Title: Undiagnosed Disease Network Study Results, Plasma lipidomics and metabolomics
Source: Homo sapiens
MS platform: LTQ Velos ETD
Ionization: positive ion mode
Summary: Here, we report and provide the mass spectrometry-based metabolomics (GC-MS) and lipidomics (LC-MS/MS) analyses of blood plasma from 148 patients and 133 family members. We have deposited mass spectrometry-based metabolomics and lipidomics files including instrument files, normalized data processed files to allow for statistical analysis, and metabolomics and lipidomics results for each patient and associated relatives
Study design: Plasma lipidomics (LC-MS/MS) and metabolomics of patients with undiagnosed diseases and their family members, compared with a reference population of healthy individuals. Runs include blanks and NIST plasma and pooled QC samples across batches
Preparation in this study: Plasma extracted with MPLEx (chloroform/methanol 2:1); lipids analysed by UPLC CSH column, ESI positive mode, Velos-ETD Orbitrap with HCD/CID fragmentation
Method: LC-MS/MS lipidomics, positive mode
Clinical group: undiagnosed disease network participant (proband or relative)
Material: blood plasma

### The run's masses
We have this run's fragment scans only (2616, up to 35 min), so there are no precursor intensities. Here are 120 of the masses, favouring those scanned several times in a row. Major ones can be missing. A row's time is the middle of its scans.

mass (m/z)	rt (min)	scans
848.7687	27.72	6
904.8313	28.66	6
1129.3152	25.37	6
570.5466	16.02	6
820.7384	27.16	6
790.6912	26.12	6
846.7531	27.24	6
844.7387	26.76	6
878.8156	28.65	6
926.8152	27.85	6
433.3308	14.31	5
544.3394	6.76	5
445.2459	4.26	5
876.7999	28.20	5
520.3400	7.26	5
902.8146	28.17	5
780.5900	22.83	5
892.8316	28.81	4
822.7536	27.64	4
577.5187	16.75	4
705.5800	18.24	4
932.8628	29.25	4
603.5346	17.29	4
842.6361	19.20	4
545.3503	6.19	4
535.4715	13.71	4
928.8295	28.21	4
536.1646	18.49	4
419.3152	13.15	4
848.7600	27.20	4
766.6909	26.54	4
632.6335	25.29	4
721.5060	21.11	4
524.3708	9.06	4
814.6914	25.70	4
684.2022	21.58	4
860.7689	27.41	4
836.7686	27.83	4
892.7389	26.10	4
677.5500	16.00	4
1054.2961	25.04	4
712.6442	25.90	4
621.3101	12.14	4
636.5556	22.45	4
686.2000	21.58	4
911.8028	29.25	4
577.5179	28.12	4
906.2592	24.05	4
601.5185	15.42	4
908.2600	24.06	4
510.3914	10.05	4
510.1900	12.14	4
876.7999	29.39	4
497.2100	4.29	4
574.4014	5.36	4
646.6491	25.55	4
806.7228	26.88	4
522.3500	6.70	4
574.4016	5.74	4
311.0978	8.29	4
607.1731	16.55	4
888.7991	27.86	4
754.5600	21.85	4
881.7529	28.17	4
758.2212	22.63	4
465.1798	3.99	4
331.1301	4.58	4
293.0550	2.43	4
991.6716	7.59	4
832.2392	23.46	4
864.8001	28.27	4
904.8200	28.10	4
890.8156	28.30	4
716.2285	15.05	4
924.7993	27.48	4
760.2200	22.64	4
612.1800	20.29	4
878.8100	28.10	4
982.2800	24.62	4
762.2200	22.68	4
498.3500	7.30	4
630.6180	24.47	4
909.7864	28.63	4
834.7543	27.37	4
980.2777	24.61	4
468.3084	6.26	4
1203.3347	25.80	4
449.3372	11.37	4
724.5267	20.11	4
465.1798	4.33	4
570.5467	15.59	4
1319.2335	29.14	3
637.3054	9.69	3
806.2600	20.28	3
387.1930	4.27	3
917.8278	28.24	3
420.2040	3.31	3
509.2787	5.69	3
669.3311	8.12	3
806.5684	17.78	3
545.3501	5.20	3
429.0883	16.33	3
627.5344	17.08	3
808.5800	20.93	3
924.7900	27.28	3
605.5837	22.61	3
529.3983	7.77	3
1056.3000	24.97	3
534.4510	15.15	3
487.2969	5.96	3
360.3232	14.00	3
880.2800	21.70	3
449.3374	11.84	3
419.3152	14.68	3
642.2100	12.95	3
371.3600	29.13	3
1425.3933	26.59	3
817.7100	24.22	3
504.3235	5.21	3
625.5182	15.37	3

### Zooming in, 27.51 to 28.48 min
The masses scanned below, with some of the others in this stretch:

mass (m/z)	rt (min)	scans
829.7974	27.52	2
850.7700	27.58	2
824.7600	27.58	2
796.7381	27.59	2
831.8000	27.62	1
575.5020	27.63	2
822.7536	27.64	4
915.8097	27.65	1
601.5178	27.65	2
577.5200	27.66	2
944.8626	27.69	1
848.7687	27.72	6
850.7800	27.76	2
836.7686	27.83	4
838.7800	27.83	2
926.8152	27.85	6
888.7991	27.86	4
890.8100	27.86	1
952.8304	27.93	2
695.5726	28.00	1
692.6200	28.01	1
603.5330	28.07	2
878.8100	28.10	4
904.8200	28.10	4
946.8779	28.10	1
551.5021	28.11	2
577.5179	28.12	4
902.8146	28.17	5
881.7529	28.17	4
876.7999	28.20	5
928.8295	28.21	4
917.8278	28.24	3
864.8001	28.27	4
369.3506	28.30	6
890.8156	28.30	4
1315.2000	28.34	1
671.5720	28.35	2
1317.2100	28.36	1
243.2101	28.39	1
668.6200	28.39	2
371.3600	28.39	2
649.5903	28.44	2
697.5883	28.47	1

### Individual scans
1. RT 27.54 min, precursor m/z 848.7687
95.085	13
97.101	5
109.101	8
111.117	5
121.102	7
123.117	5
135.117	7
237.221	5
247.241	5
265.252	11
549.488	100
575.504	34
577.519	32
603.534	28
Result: Level 3: TG 50:2 | C53H98O6 | [M+NH4]+.
Peak assignments: m/z 603.534 C39H71O4+ | m/z 577.519 C37H69O4+ | m/z 575.504 C37H67O4+ | m/z 549.488 C35H65O4+ | m/z 265.252 C18H33O+ | m/z 247.241 C18H31+ | m/z 237.221 C16H29O+ | m/z 135.117 C10H15+ | m/z 123.117 C9H15+ | m/z 121.102 C9H13+ | m/z 111.117 C8H15+ | m/z 109.101 C8H13+ | m/z 97.101 C7H13+ | m/z 95.085 C7H11+

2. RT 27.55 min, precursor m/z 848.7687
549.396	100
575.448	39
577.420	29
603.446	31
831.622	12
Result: Tentative composition C53H102NO6+. Much of the strong signal is not assigned to this ion.

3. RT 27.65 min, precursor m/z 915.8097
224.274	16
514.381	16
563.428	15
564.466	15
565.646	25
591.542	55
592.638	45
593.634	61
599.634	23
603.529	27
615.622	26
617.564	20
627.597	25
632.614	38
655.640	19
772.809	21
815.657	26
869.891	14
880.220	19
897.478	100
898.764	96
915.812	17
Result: Tentative composition C57H107N2O6+. Another ion of the same compound would help confirm this.

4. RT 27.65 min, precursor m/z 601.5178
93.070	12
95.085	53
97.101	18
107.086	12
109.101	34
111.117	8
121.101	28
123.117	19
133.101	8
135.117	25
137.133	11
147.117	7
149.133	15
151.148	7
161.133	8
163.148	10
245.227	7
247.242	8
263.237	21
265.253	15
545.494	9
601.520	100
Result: Tentative composition C39H69O4+. Estimated probability 0.85.
Peak assignments: m/z 601.520 precursor | m/z 545.494 C36H65O3+ loss of C3H4O | m/z 265.253 C18H33O+ | m/z 263.237 C18H31O+ | m/z 247.242 C18H31+ | m/z 245.227 C18H29+ | m/z 163.148 C12H19+ | m/z 161.133 C12H17+ | m/z 151.148 C11H19+ | m/z 149.133 C11H17+ | m/z 147.117 C11H15+ | m/z 137.133 C10H17+ | m/z 135.117 C10H15+ | m/z 133.101 C10H13+ | m/z 123.117 C9H15+ | m/z 121.101 C9H13+ | m/z 111.117 C8H15+ | m/z 109.101 C8H13+ | m/z 107.086 C8H11+ | m/z 97.101 C7H13+ | m/z 95.085 C7H11+ | m/z 93.070 C7H9+

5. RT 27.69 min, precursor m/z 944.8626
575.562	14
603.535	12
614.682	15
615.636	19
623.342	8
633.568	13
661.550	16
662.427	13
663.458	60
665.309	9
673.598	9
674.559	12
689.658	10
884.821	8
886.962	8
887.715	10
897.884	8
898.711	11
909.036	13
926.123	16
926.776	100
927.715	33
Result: Tentative composition C60H114NO6+. Much of the strong signal is not assigned to this ion.

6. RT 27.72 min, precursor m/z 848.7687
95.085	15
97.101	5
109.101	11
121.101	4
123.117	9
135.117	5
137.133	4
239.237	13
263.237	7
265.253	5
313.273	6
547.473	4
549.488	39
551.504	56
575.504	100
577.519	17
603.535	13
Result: triacylglycerol; TG 50:2; C53H98O6; [M+NH4]+.
Peak assignments: m/z 603.535 C39H71O4+ | m/z 577.519 C37H69O4+ | m/z 575.504 C37H67O4+ | m/z 551.504 C35H67O4+ | m/z 549.488 C35H65O4+ | m/z 547.473 C35H63O4+ | m/z 313.273 C19H37O3+ | m/z 265.253 C18H33O+ | m/z 263.237 C18H31O+ | m/z 239.237 C16H31O+ | m/z 137.133 C10H17+ | m/z 135.117 C10H15+ | m/z 123.117 C9H15+ | m/z 121.101 C9H13+ | m/z 109.101 C8H13+ | m/z 97.101 C7H13+ | m/z 95.085 C7H11+

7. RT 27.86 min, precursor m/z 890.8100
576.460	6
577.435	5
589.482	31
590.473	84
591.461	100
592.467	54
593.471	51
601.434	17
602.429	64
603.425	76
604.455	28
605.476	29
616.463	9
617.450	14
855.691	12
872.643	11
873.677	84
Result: Tentative composition C56H106NO6+. What was isolated is the M+2 isotope of that ion.

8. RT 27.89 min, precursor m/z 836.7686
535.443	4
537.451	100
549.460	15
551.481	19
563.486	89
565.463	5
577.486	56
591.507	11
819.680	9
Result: Tentative composition C52H102NO6+.

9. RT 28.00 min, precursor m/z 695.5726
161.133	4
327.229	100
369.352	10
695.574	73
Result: Probably CE 20:4, C47H76O2, as [M+Na]+. Estimated probability 0.80.
Peak assignments: m/z 695.574 precursor | m/z 369.352 C27H45+ | m/z 327.229 C20H32NaO2+ | m/z 161.133 C12H17+

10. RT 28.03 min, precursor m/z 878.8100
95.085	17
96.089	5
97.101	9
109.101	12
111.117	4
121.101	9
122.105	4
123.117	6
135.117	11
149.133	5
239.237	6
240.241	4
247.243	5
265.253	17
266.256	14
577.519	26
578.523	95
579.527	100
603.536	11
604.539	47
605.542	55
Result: Tentative composition C55H106NO6+. What was isolated is the M+2 isotope of that ion.

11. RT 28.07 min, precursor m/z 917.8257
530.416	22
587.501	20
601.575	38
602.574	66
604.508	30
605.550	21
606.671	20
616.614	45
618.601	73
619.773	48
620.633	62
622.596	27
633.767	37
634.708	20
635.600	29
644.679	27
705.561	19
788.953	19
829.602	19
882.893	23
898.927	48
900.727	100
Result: Tentative composition C57H109N2O6+. This scan alone may not settle the call.

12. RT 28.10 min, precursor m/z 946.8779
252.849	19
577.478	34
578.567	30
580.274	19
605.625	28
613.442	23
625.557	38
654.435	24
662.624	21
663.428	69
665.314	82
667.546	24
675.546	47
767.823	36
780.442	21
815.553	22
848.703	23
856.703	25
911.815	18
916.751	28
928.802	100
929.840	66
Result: Tentative composition C60H116NO6+. Much of the strong signal is not assigned to this ion.

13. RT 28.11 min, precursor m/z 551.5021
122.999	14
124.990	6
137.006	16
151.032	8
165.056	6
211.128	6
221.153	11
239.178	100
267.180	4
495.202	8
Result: Ion formula C35H67O4+; adduct and structure open. This scan alone may not settle the call.

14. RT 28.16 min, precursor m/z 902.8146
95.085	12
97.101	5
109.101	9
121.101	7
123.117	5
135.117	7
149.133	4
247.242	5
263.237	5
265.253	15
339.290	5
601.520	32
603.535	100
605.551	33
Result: triacylglycerol; TG 54:3; C57H104O6; [M+NH4]+.
Peak assignments: m/z 605.551 C39H73O4+ | m/z 603.535 C39H71O4+ | m/z 601.520 C39H69O4+ | m/z 339.290 C21H39O3+ | m/z 265.253 C18H33O+ | m/z 263.237 C18H31O+ | m/z 247.242 C18H31+ | m/z 149.133 C11H17+ | m/z 135.117 C10H15+ | m/z 123.117 C9H15+ | m/z 121.101 C9H13+ | m/z 109.101 C8H13+ | m/z 97.101 C7H13+ | m/z 95.085 C7H11+

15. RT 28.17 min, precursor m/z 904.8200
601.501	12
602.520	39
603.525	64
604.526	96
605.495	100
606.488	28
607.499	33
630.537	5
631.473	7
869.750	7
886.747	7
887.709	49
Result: Tentative composition C57H108NO6+. What was isolated is the M+2 isotope of that ion.

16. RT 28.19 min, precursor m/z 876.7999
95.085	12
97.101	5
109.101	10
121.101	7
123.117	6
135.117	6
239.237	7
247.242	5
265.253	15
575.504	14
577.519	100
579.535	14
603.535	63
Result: [M+NH4]+ of TG 52:2, C55H102O6 (rule-based lipid annotation).
Peak assignments: m/z 603.535 C39H71O4+ | m/z 579.535 C37H71O4+ | m/z 577.519 C37H69O4+ | m/z 575.504 C37H67O4+ | m/z 265.253 C18H33O+ | m/z 247.242 C18H31+ | m/z 239.237 C16H31O+ | m/z 135.117 C10H15+ | m/z 123.117 C9H15+ | m/z 121.101 C9H13+ | m/z 109.101 C8H13+ | m/z 97.101 C7H13+ | m/z 95.085 C7H11+

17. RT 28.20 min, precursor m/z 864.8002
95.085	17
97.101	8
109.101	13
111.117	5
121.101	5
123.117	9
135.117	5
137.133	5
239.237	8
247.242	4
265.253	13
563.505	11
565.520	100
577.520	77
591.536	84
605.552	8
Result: Lipid: TG 51:1 (C54H102O6, [M+NH4]+). Sum composition; the individual chains are not resolved.
Peak assignments: m/z 605.552 C39H73O4+ | m/z 591.536 C38H71O4+ | m/z 577.520 C37H69O4+ | m/z 565.520 C36H69O4+ | m/z 563.505 C36H67O4+ | m/z 265.253 C18H33O+ | m/z 247.242 C18H31+ | m/z 239.237 C16H31O+ | m/z 137.133 C10H17+ | m/z 135.117 C10H15+ | m/z 123.117 C9H15+ | m/z 121.101 C9H13+ | m/z 111.117 C8H15+ | m/z 109.101 C8H13+ | m/z 97.101 C7H13+ | m/z 95.085 C7H11+

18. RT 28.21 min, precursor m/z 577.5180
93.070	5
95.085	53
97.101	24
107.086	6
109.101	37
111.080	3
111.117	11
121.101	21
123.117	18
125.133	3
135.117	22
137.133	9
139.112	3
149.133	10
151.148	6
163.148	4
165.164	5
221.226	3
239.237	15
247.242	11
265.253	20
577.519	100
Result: Ion formula C37H69O4+; adduct and structure open. Estimated probability 1.00. Class: Glycerolipids.
Peak assignments: m/z 577.519 precursor | m/z 265.253 C18H33O+ | m/z 247.242 C18H31+ | m/z 239.237 C16H31O+ | m/z 221.226 C16H29+ | m/z 165.164 C12H21+ | m/z 163.148 C12H19+ | m/z 151.148 C11H19+ | m/z 149.133 C11H17+ | m/z 139.112 C9H15O+ | m/z 137.133 C10H17+ | m/z 135.117 C10H15+ | m/z 125.133 C9H17+ | m/z 123.117 C9H15+ | m/z 121.101 C9H13+ | m/z 111.117 C8H15+ | m/z 111.080 C7H11O+ | m/z 109.101 C8H13+ | m/z 107.086 C8H11+ | m/z 97.101 C7H13+ | m/z 95.085 C7H11+ | m/z 93.070 C7H9+

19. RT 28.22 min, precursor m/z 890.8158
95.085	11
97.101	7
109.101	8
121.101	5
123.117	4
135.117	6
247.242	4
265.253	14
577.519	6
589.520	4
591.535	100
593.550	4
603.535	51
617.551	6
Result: triacylglycerol; TG 53:2; C56H104O6; [M+NH4]+. Only the total of carbons and double bonds is known.
Peak assignments: m/z 617.551 C40H73O4+ | m/z 603.535 C39H71O4+ | m/z 593.550 C38H73O4+ | m/z 591.535 C38H71O4+ | m/z 589.520 C38H69O4+ | m/z 577.519 C37H69O4+ | m/z 265.253 C18H33O+ | m/z 247.242 C18H31+ | m/z 135.117 C10H15+ | m/z 123.117 C9H15+ | m/z 121.101 C9H13+ | m/z 109.101 C8H13+ | m/z 97.101 C7H13+ | m/z 95.085 C7H11+

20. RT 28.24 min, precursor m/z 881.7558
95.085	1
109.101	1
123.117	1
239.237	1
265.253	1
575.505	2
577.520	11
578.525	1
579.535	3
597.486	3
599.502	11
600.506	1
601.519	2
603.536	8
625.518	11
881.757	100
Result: Appears at about the same time as scan 16, and the two masses fit one molecule, C55H102O6, as [M+NH4]+ there and [M+Na]+ here. That would make the ion C55H102NaO6+.
Peak assignments: m/z 881.757 precursor | m/z 625.518 C39H70NaO4+ | m/z 603.536 C39H71O4+ | m/z 597.486 C37H66NaO4+ | m/z 579.535 C37H71O4+ | m/z 577.520 C37H69O4+ | m/z 575.505 C37H67O4+ | m/z 265.253 C18H33O+ | m/z 239.237 C16H31O+ | m/z 123.117 C9H15+ | m/z 109.101 C8H13+ | m/z 95.085 C7H11+

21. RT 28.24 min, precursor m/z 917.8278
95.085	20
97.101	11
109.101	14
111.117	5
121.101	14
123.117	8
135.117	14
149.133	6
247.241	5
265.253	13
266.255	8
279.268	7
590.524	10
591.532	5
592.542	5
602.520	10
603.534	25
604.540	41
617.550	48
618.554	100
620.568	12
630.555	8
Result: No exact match. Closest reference: TG 53:3 ([M+NH4]+ 888.8015), shifted by +29.0265 (+CH3N). Ion C57H109N2O6+, neutral C57H105NO6. The link is tentative.
Peak assignments: m/z 617.550 C40H73O4+ | m/z 603.534 C39H71O4+ | m/z 591.532 C33H71N2O6+ | m/z 279.268 C19H35O+ | m/z 265.253 C18H33O+ | m/z 247.241 C18H31+ | m/z 149.133 C11H17+ | m/z 135.117 C10H15+ | m/z 123.117 C9H15+ | m/z 121.101 C9H13+ | m/z 111.117 C8H15+ | m/z 109.101 C8H13+ | m/z 97.101 C7H13+ | m/z 95.085 C7H11+

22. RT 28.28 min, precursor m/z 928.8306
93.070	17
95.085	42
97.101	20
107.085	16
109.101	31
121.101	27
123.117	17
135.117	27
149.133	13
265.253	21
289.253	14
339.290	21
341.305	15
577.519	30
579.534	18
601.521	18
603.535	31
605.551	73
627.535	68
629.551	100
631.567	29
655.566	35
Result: triacylglycerol; TG 56:4; C59H106O6; [M+NH4]+.
Peak assignments: m/z 655.566 C43H75O4+ | m/z 631.567 C41H75O4+ | m/z 629.551 C41H73O4+ | m/z 627.535 C41H71O4+ | m/z 605.551 C39H73O4+ | m/z 603.535 C39H71O4+ | m/z 601.521 C39H69O4+ | m/z 579.534 C37H71O4+ | m/z 577.519 C37H69O4+ | m/z 341.305 C21H41O3+ | m/z 339.290 C21H39O3+ | m/z 289.253 C20H33O+ | m/z 265.253 C18H33O+ | m/z 149.133 C11H17+ | m/z 135.117 C10H15+ | m/z 123.117 C9H15+ | m/z 121.101 C9H13+ | m/z 109.101 C8H13+ | m/z 107.085 C8H11+ | m/z 97.101 C7H13+ | m/z 95.085 C7H11+ | m/z 93.070 C7H9+

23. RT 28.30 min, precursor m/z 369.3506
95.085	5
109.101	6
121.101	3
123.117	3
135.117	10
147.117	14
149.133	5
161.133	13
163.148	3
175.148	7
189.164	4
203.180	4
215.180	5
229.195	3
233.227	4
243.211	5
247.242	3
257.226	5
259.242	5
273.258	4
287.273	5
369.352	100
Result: Ion formula C27H45+; adduct and structure open. Estimated probability 1.00. Class: Steroids and steroid derivatives.
Peak assignments: m/z 369.352 precursor | m/z 287.273 C21H35+ loss of C6H10 | m/z 273.258 C20H33+ loss of C7H12 | m/z 259.242 C19H31+ loss of C8H14 | m/z 257.226 C19H29+ loss of C8H16 | m/z 247.242 C18H31+ loss of C9H14 | m/z 243.211 C18H27+ loss of C9H18 | m/z 233.227 C17H29+ loss of C10H16 | m/z 229.195 C17H25+ loss of C10H20 | m/z 215.180 C16H23+ loss of C11H22 | m/z 203.180 C15H23+ loss of C12H22 | m/z 189.164 C14H21+ loss of C13H24 | m/z 175.148 C13H19+ loss of C14H26 | m/z 163.148 C12H19+ | m/z 161.133 C12H17+ | m/z 149.133 C11H17+ | m/z 147.117 C11H15+ | m/z 135.117 C10H15+ | m/z 123.117 C9H15+ | m/z 121.101 C9H13+ | m/z 109.101 C8H13+ | m/z 95.085 C7H11+

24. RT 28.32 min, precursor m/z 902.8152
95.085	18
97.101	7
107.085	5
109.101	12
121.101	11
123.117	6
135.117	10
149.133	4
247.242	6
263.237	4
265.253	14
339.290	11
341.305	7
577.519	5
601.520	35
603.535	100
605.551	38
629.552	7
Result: Level 3: TG 54:3 | C57H104O6 | [M+NH4]+.
Peak assignments: m/z 629.552 C41H73O4+ | m/z 605.551 C39H73O4+ | m/z 603.535 C39H71O4+ | m/z 601.520 C39H69O4+ | m/z 577.519 C37H69O4+ | m/z 341.305 C21H41O3+ | m/z 339.290 C21H39O3+ | m/z 265.253 C18H33O+ | m/z 263.237 C18H31O+ | m/z 247.242 C18H31+ | m/z 149.133 C11H17+ | m/z 135.117 C10H15+ | m/z 123.117 C9H15+ | m/z 121.101 C9H13+ | m/z 109.101 C8H13+ | m/z 107.085 C8H11+ | m/z 97.101 C7H13+ | m/z 95.085 C7H11+

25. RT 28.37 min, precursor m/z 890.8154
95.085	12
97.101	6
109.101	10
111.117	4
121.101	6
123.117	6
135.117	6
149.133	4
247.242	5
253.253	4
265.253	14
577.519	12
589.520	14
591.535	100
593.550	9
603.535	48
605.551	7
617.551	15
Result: triacylglycerol; TG 53:2; C56H104O6; [M+NH4]+.
Peak assignments: m/z 617.551 C40H73O4+ | m/z 605.551 C39H73O4+ | m/z 603.535 C39H71O4+ | m/z 593.550 C38H73O4+ | m/z 591.535 C38H71O4+ | m/z 589.520 C38H69O4+ | m/z 577.519 C37H69O4+ | m/z 265.253 C18H33O+ | m/z 253.253 C17H33O+ | m/z 247.242 C18H31+ | m/z 149.133 C11H17+ | m/z 135.117 C10H15+ | m/z 123.117 C9H15+ | m/z 121.101 C9H13+ | m/z 111.117 C8H15+ | m/z 109.101 C8H13+ | m/z 97.101 C7H13+ | m/z 95.085 C7H11+

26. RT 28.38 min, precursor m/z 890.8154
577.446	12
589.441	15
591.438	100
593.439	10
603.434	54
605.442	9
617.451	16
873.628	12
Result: Ion formula C56H108NO6+; adduct and structure open. This scan alone may not settle the call. Much of the strong signal is not assigned to this ion.

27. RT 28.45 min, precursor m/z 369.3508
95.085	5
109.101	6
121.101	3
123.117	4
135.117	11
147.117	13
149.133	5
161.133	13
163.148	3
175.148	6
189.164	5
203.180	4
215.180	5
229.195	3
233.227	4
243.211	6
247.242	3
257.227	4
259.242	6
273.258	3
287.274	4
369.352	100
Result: Ion formula C27H45+; adduct and structure open. Estimated probability 1.00.
Peak assignments: m/z 369.352 precursor | m/z 287.274 C21H35+ loss of C6H10 | m/z 273.258 C20H33+ loss of C7H12 | m/z 259.242 C19H31+ loss of C8H14 | m/z 257.227 C19H29+ loss of C8H16 | m/z 247.242 C18H31+ loss of C9H14 | m/z 243.211 C18H27+ loss of C9H18 | m/z 233.227 C17H29+ loss of C10H16 | m/z 229.195 C17H25+ loss of C10H20 | m/z 215.180 C16H23+ loss of C11H22 | m/z 203.180 C15H23+ loss of C12H22 | m/z 189.164 C14H21+ loss of C13H24 | m/z 175.148 C13H19+ loss of C14H26 | m/z 163.148 C12H19+ | m/z 161.133 C12H17+ | m/z 149.133 C11H17+ | m/z 147.117 C11H15+ | m/z 135.117 C10H15+ | m/z 123.117 C9H15+ | m/z 121.101 C9H13+ | m/z 109.101 C8H13+ | m/z 95.085 C7H11+

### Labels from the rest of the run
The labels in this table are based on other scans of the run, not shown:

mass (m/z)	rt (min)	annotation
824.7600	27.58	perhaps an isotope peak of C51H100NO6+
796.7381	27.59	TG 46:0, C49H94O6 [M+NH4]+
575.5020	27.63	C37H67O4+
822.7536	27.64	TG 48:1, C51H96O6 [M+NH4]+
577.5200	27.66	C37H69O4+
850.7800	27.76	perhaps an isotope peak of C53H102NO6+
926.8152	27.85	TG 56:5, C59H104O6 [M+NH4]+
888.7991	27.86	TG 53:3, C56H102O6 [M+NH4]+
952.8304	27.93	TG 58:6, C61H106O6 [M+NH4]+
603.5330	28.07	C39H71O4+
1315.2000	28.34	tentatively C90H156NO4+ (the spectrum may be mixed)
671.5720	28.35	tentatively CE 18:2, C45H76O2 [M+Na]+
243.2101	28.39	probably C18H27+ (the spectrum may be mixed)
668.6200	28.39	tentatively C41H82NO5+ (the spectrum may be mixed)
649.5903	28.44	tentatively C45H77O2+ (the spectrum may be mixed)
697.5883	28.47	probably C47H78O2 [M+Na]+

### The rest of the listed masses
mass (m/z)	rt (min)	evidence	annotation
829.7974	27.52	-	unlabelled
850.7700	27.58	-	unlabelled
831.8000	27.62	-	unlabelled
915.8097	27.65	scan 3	tentatively C57H107N2O6+
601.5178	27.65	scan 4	tentatively C39H69O4+
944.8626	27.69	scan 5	tentatively C60H114NO6+ (the spectrum may be mixed)
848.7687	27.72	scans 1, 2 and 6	TG 50:2, C53H98O6 [M+NH4]+
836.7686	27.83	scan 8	tentatively C52H102NO6+
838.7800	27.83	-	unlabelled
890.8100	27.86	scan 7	perhaps an isotope peak of C56H106NO6+
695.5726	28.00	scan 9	likely CE 20:4, C47H76O2 [M+Na]+
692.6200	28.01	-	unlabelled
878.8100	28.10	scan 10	perhaps an isotope peak of C55H106NO6+
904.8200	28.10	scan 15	perhaps an isotope peak of C57H108NO6+
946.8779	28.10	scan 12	tentatively C60H116NO6+ (the spectrum may be mixed)
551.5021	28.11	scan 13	probably C35H67O4+
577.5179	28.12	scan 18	C37H69O4+
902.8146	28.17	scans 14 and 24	TG 54:3, C57H104O6 [M+NH4]+
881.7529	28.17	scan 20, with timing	probably [M+Na]+ of the molecule that gives 876.7999 (TG 52:2)
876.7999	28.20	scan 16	TG 52:2, C55H102O6 [M+NH4]+
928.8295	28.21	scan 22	TG 56:4, C59H106O6 [M+NH4]+
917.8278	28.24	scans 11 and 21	probably C57H105NO6 [M+NH4]+
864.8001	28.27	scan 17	TG 51:1, C54H102O6 [M+NH4]+
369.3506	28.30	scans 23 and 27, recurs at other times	C27H45+ (perhaps background, or a peak's tail)
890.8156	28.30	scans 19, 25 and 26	TG 53:2, C56H104O6 [M+NH4]+
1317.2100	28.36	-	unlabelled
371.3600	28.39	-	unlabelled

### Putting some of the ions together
- At 28.20 min, 2 masses probably come from one molecule, TG 52:2 (C55H102O6): 876.7999 [M+NH4]+ and 881.7529 [M+Na]+.